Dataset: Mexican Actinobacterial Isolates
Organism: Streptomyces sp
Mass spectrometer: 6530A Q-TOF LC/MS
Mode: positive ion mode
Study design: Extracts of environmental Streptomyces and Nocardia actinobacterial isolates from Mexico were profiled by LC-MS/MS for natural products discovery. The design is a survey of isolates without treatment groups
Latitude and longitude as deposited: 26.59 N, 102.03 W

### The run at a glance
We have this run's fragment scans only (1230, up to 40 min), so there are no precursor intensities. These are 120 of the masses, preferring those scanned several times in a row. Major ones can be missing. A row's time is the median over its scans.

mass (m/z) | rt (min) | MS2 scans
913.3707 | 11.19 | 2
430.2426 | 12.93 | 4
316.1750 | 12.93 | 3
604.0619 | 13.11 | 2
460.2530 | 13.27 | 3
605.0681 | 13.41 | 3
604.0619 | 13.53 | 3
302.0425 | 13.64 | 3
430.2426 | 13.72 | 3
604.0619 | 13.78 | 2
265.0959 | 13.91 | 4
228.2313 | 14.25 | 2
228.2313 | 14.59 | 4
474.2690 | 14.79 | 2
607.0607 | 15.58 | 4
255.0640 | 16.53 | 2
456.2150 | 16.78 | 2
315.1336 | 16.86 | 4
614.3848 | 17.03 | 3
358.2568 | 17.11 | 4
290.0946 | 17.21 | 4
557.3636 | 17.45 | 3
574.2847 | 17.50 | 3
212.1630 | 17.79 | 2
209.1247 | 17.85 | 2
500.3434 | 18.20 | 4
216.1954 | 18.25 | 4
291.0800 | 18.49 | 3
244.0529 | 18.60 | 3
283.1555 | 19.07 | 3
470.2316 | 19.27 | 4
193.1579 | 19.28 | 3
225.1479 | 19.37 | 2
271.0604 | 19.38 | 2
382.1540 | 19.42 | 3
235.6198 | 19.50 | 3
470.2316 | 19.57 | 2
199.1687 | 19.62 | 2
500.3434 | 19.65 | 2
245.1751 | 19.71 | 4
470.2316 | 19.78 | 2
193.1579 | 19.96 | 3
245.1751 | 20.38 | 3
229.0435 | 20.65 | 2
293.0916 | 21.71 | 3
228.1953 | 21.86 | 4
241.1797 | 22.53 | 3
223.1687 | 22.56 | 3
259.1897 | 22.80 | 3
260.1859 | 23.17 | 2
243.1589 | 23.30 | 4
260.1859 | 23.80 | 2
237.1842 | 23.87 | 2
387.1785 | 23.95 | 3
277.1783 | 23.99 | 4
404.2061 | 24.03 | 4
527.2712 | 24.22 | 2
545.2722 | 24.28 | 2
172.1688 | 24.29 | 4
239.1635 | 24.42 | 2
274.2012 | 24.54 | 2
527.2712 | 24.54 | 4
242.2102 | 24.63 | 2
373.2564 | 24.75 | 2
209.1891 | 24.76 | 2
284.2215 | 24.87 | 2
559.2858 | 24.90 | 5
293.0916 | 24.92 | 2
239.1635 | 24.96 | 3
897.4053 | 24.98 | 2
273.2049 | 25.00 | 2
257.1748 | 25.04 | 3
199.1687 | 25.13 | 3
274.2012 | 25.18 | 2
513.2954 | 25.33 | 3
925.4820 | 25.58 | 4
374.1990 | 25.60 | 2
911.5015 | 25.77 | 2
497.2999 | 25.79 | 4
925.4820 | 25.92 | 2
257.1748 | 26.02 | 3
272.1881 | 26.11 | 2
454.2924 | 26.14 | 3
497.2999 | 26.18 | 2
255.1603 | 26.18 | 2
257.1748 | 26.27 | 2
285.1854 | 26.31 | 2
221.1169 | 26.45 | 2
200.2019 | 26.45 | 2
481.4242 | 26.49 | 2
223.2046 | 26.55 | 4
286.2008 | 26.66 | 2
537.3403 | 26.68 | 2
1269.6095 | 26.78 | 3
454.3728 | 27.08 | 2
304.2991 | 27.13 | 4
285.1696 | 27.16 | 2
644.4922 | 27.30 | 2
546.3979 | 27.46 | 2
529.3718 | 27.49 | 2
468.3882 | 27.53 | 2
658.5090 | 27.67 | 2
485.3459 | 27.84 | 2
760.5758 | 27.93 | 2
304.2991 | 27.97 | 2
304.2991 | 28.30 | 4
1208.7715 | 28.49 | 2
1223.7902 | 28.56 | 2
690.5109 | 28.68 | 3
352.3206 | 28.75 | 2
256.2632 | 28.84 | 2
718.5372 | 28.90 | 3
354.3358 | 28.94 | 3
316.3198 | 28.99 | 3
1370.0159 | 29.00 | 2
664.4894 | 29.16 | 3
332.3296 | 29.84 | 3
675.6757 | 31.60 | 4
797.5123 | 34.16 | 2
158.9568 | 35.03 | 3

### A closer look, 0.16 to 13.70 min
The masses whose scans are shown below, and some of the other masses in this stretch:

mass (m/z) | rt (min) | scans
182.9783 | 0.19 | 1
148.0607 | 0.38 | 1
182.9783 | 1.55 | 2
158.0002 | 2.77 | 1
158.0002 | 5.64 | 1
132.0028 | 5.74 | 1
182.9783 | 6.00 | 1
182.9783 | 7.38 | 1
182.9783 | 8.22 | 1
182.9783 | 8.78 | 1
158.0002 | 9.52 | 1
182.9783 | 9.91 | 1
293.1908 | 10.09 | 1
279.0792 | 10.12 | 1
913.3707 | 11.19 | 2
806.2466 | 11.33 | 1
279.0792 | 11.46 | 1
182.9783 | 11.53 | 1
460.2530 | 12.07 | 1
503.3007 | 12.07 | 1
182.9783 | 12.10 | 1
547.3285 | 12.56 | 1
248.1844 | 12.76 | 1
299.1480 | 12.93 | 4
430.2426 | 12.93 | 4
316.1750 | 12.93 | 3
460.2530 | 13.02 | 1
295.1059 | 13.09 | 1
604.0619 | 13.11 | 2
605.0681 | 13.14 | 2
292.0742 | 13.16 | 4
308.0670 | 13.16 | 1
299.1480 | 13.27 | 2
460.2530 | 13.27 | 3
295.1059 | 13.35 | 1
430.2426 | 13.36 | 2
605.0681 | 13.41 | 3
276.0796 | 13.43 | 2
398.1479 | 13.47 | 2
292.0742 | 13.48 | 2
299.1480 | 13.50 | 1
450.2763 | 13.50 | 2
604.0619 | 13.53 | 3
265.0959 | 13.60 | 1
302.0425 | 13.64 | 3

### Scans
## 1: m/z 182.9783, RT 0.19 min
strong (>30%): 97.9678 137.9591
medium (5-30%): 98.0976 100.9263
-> Likely inorganic or metal-containing ion.

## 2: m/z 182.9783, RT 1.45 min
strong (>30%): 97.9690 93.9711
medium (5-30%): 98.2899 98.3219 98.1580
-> Likely inorganic or metal-containing ion. A better scan would help confirm this.

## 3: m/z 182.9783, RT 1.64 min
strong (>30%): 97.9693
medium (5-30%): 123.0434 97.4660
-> Likely inorganic or metal-containing ion. A better scan would help confirm this.

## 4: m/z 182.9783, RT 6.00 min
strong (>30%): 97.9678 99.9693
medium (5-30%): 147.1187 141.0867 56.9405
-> Likely inorganic or metal-containing ion. A better scan would help confirm this.

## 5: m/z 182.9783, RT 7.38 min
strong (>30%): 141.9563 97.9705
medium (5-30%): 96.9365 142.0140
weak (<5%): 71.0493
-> Likely inorganic or metal-containing ion. A better scan would help confirm this.

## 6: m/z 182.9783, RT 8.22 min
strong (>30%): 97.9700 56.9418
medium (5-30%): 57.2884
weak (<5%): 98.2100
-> Likely inorganic or metal-containing ion. A better scan would help confirm this.

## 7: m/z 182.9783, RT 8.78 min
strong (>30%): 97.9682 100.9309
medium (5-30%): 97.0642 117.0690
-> Likely inorganic or metal-containing ion. A better scan would help confirm this.

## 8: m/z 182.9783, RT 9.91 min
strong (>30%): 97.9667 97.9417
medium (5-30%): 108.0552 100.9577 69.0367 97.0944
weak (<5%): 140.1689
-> Likely inorganic or metal-containing ion. A better scan would help confirm this.

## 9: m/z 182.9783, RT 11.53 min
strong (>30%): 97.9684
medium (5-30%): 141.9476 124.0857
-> Likely inorganic or metal-containing ion. A better scan would help confirm this.

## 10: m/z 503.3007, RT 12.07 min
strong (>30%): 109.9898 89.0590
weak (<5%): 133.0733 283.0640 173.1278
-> Best ion formula, uncertain: C22H47O12+. A better scan would help confirm this. Much of the strong signal is not assigned to this ion.

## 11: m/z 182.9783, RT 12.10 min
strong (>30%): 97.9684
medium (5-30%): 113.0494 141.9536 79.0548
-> Likely inorganic or metal-containing ion. A better scan would help confirm this.

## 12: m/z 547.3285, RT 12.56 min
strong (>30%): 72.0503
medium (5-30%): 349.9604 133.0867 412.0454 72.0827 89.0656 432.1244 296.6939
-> Best ion formula, uncertain: C24H51O13+. A better scan would help confirm this. Much of the strong signal is not assigned to this ion.

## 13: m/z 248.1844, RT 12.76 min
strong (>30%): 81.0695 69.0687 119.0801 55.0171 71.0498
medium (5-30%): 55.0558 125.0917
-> Small ions: 69.0687 C5H9+, 55.0558 C4H7+.

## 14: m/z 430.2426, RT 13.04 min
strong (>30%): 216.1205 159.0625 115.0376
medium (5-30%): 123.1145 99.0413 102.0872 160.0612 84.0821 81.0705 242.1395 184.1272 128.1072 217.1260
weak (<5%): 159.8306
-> [M+H]+ of C21H35NO8, probably COC(=O)CCC(=O)OCCN1C(C)(C)CC(OC(=O)CCC(=O)OC)CC1(C)C. Class: Carboxylic acids and derivatives.
Structure candidates for C21H35NO8 [M+H]+, most likely first: COC(=O)CCC(=O)OCCN1C(C)(C)CC(OC(=O)CCC(=O)OC)CC1(C)C (0.77); something else (0.23)
Annotated peaks: 242.1395 C12H20NO4+ (loss of C9H16O4); 216.1205 C10H18NO4+; 160.0612 C6H10NO4+; 128.1072 C7H14NO+; 115.0376 C5H7O3+ (*C(=O)CCC(=O)OC); 84.0821 C5H10N+ tetrahydropyridinium (piperidine type); 81.0705 C6H9+

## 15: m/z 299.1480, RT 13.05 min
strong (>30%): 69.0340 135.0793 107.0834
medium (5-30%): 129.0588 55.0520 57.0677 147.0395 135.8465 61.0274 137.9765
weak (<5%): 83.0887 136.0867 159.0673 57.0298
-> Likely formula C15H22O6 ([M+H]+, ion C15H23O6+). A better scan would help confirm this.
Annotated peaks: 135.0793 C9H11O+ (loss of C6H12O5); 69.0340 C4H5O+; 61.0274 C2H5O2+

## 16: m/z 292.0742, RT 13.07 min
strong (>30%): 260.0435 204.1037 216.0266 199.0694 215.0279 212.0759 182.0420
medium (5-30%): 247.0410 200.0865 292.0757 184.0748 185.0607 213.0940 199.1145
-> Ion formula C13H14N3O3S+; adduct and structure open. A better scan would help confirm this.

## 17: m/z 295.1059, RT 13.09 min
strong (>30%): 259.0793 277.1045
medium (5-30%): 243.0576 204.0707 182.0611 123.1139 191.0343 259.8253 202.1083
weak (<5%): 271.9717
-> Best ion formula, uncertain: C17H15N2O3+. A better scan would help confirm this. Much of the strong signal is not assigned to this ion.

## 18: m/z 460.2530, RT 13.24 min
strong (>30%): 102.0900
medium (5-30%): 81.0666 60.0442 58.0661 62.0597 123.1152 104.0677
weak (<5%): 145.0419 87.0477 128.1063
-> Small ions: 62.0597 C2H8NO+, 60.0442 C2H6NO+, 58.0661 C3H8N+.

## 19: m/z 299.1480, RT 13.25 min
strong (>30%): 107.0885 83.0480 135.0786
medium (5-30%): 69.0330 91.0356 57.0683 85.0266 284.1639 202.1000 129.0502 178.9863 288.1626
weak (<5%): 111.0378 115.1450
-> Best ion formula, uncertain: C15H23O6+.
Annotated peaks: 135.0786 C9H11O+ (loss of C6H12O5); 85.0266 C4H5O2+; 83.0480 C5H7O+; 69.0330 C4H5O+; 57.0683 C4H9+

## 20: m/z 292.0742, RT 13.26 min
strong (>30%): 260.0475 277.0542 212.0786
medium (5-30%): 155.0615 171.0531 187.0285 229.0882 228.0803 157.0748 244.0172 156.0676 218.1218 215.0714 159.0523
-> [M+H]+ of C13H13N3O3S; best candidate, uncertain: Pyrisulfoxin A, COc1cc(-c2ccccn2)nc(C=NO)c1[S+](C)[O-]. A better scan would help confirm this.
Structure candidates for C13H13N3O3S [M+H]+, most likely first: Pyrisulfoxin A, COc1cc(-c2ccccn2)nc(C=NO)c1[S+](C)[O-] (0.58); COSc1c(OC)cc(-c2ccccn2)nc1C=NO (0.04); something else (0.38)
Annotated peaks: 260.0475 C12H10N3O2S+ (loss of CH4O); 244.0172 C11H6N3O2S+; 171.0531 C10H7N2O+ (loss of C3H7NO2S); 157.0748 C10H9N2+ (loss of C3H5NO3S); 155.0615 C10H7N2+ (loss of C3H7NO3S)

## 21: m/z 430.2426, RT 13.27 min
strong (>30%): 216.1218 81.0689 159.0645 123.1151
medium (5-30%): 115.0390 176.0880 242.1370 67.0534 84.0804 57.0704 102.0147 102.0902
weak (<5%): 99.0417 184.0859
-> [M+H]+ of C21H35NO8, probably COC(=O)CCC(=O)OCCN1C(C)(C)CC(OC(=O)CCC(=O)OC)CC1(C)C.
Structure candidates for C21H35NO8 [M+H]+, most likely first: COC(=O)CCC(=O)OCCN1C(C)(C)CC(OC(=O)CCC(=O)OC)CC1(C)C (0.76); something else (0.24)
Annotated peaks: 242.1370 C12H20NO4+ (loss of C9H16O4); 216.1218 C10H18NO4+; 159.0645 C7H11O4+ (*CCOC(=O)CCC(=O)OC); 123.1151 C9H15+; 115.0390 C5H7O3+ (*C(=O)CCC(=O)OC); 102.0902 C5H12NO+; 84.0804 C5H10N+ tetrahydropyridinium (piperidine type); 81.0689 C6H9+; 67.0534 C5H7+; 57.0704 C4H9+

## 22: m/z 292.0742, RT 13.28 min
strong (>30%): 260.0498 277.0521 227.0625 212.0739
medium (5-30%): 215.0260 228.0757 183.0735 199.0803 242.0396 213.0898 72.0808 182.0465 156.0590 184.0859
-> [M+H]+ of C13H13N3O3S; best candidate, uncertain: Pyrisulfoxin A, COc1cc(-c2ccccn2)nc(C=NO)c1[S+](C)[O-]. A better scan would help confirm this.
Structure candidates for C13H13N3O3S [M+H]+, most likely first: Pyrisulfoxin A, COc1cc(-c2ccccn2)nc(C=NO)c1[S+](C)[O-] (0.58); COSc1c(OC)cc(-c2ccccn2)nc1C=NO (0.04); something else (0.38)
Annotated peaks: 260.0498 C12H10N3O2S+ (loss of CH4O); 242.0396 C12H8N3OS+; 228.0757 C12H10N3O2+ (loss of CH4OS); 215.0260 C11H7N2OS+ (loss of C2H7NO2); 184.0859 C11H10N3+ (loss of C2H4O3S); 156.0590 C6H10N3S+ (loss of C7H4O3)

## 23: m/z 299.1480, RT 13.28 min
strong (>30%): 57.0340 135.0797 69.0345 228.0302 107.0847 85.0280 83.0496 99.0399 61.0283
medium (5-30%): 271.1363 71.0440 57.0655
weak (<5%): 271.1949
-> Best ion formula, uncertain: C15H23O6+.
Annotated peaks: 135.0797 C9H11O+ (loss of C6H12O5); 107.0847 C8H11+ (loss of C7H12O6); 85.0280 C4H5O2+; 83.0496 C5H7O+; 69.0345 C4H5O+; 61.0283 C2H5O2+; 57.0340 C3H5O+

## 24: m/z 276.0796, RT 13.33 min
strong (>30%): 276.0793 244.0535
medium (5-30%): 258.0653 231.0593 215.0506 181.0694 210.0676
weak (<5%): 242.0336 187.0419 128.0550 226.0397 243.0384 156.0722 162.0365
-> Formula C13H13N3O2S, ion [M+H]+. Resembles Collismycin A (COc1cc(-c2ccccn2)nc(C=NO)c1SC) but not peak for peak; possibly an isomer.
Annotated peaks: 276.0793 C13H14N3O2S+ (precursor); 244.0535 C12H10N3OS+ (loss of CH4O); 231.0593 C12H11N2OS+ (loss of CH3NO)

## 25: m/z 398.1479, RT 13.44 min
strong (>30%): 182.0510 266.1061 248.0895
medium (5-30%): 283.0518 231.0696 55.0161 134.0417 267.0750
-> [M+H]+ of C16H23N5O5S; best candidate, uncertain: 2-Methylthioribosyl-trans-zeatin, CSc1nc(NCC=C(C)CO)c2ncn(C3OC(CO)C(O)C3O)c2n1.
Structure candidates for C16H23N5O5S [M+H]+, most likely first: 2-Methylthioribosyl-trans-zeatin, CSc1nc(NCC=C(C)CO)c2ncn(C3OC(CO)C(O)C3O)c2n1 (0.65); something else (0.35)
Annotated peaks: 266.1061 C11H16N5OS+ (loss of C5H8O4); 248.0895 C13H14NO4+ (loss of C3H10N4OS)

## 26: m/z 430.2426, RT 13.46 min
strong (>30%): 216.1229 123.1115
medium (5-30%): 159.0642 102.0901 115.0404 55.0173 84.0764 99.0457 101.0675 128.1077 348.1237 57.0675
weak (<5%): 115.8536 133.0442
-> [M+H]+ of C21H35NO8, probably COC(=O)CCC(=O)OCCN1C(C)(C)CC(OC(=O)CCC(=O)OC)CC1(C)C.
Structure candidates for C21H35NO8 [M+H]+, most likely first: COC(=O)CCC(=O)OCCN1C(C)(C)CC(OC(=O)CCC(=O)OC)CC1(C)C (0.75); something else (0.25)
Annotated peaks: 216.1229 C10H18NO4+; 159.0642 C7H11O4+ (*CCOC(=O)CCC(=O)OC); 128.1077 C7H14NO+; 115.0404 C5H7O3+ (*C(=O)CCC(=O)OC); 102.0901 C5H12NO+; 99.0457 C5H7O2+; 55.0173 C3H3O+

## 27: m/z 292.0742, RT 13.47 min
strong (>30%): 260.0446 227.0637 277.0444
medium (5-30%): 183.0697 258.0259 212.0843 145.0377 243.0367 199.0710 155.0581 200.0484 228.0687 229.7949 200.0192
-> Ion formula C13H14N3O3S+; adduct and structure open. A better scan would help confirm this. Much of the strong signal is not assigned to this ion.

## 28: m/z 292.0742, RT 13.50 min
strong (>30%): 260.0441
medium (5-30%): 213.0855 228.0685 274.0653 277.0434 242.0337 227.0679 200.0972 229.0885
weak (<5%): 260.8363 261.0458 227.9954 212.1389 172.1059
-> Ion formula C13H14N3O3S+; adduct and structure open. A better scan would help confirm this. Much of the strong signal is not assigned to this ion.

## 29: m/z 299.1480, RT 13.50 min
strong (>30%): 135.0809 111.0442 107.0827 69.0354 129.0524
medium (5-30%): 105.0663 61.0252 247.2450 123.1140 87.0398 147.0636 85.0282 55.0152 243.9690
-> Best ion formula, uncertain: C15H23O6+. A better scan would help confirm this. Much of the strong signal is not assigned to this ion.

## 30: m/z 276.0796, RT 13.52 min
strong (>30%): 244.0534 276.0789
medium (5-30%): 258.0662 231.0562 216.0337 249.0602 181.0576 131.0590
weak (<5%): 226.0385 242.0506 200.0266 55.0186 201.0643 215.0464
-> Formula C13H13N3O2S, ion [M+H]+. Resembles Collismycin A (COc1cc(-c2ccccn2)nc(C=NO)c1SC) but not peak for peak; possibly an isomer. (Organoheterocyclic compounds / Pyridines and derivatives).
Annotated peaks: 276.0789 C13H14N3O2S+ (precursor); 258.0662 C13H12N3OS+ (loss of H2O); 244.0534 C12H10N3OS+ (loss of CH4O); 231.0562 C12H11N2OS+ (loss of CH3NO)

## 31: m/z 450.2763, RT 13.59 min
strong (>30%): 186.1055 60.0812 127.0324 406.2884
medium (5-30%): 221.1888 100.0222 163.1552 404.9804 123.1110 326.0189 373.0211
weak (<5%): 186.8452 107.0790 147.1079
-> Mass differences fit CO2 to 406.2884. Small ions: 163.1552 C6H19N4O+, 60.0812 C3H10N+.

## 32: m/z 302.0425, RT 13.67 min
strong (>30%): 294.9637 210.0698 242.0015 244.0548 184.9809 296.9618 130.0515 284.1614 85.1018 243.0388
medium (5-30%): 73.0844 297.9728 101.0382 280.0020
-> Small ions: 85.1018 C6H13+.

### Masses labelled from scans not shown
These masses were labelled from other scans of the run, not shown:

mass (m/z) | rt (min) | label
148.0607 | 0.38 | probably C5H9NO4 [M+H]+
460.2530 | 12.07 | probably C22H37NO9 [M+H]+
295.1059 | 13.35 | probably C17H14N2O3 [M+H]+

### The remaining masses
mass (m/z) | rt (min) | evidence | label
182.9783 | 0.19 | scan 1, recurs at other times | probably an inorganic or metal-containing ion (perhaps background, or a peak's tail)
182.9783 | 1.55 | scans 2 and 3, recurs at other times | probably an inorganic or metal-containing ion (perhaps background, or a peak's tail)
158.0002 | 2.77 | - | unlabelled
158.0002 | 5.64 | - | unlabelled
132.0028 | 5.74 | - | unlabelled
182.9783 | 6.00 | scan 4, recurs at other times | probably an inorganic or metal-containing ion (perhaps background, or a peak's tail)
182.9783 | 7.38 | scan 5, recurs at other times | probably an inorganic or metal-containing ion (perhaps background, or a peak's tail)
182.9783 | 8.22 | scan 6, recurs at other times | probably an inorganic or metal-containing ion (perhaps background, or a peak's tail)
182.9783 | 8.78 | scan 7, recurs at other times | probably an inorganic or metal-containing ion (perhaps background, or a peak's tail)
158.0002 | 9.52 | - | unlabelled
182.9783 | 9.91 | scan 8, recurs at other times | probably an inorganic or metal-containing ion (perhaps background, or a peak's tail)
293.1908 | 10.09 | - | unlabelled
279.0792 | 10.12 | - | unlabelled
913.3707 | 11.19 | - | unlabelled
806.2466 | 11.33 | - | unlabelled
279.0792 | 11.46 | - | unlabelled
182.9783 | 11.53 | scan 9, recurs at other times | probably an inorganic or metal-containing ion (perhaps background, or a peak's tail)
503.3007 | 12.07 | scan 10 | tentatively C22H47O12+ (the spectrum may be mixed)
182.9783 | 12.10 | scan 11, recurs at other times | probably an inorganic or metal-containing ion (perhaps background, or a peak's tail)
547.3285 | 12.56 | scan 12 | tentatively C24H51O13+ (the spectrum may be mixed)
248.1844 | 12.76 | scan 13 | unlabelled
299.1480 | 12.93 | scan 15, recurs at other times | probably C15H22O6 [M+H]+ (perhaps background, or a peak's tail)
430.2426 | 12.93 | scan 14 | likely COC(=O)CCC(=O)OCCN1C(C)(C)CC(OC(=O)CCC(=O)OC)CC1(C)C, C21H35NO8 [M+H]+, usually a lab contaminant
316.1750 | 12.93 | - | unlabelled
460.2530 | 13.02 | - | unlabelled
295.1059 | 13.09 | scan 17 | tentatively C17H15N2O3+ (the spectrum may be mixed)
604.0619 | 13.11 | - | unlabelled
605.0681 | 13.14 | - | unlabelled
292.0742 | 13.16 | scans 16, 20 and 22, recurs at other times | tentatively Pyrisulfoxin A, C13H13N3O3S [M+H]+ (perhaps background, or a peak's tail)
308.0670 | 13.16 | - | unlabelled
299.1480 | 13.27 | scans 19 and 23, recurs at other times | tentatively C15H23O6+ (perhaps background, or a peak's tail)
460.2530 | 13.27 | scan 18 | unlabelled
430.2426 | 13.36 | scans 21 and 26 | likely COC(=O)CCC(=O)OCCN1C(C)(C)CC(OC(=O)CCC(=O)OC)CC1(C)C, C21H35NO8 [M+H]+, usually a lab contaminant
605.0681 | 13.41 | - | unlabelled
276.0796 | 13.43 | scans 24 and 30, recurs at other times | tentatively Collismycin A or an isomer, C13H13N3O2S [M+H]+ (perhaps background, or a peak's tail)
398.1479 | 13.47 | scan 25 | tentatively 2-Methylthioribosyl-trans-zeatin, C16H23N5O5S [M+H]+
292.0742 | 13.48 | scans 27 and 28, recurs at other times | probably C13H14N3O3S+ (the spectrum may be mixed) (perhaps background, or a peak's tail)
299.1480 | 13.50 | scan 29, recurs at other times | tentatively C15H23O6+ (the spectrum may be mixed) (perhaps background, or a peak's tail)
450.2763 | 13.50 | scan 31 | unlabelled
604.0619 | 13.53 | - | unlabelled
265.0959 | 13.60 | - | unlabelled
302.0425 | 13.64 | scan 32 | unlabelled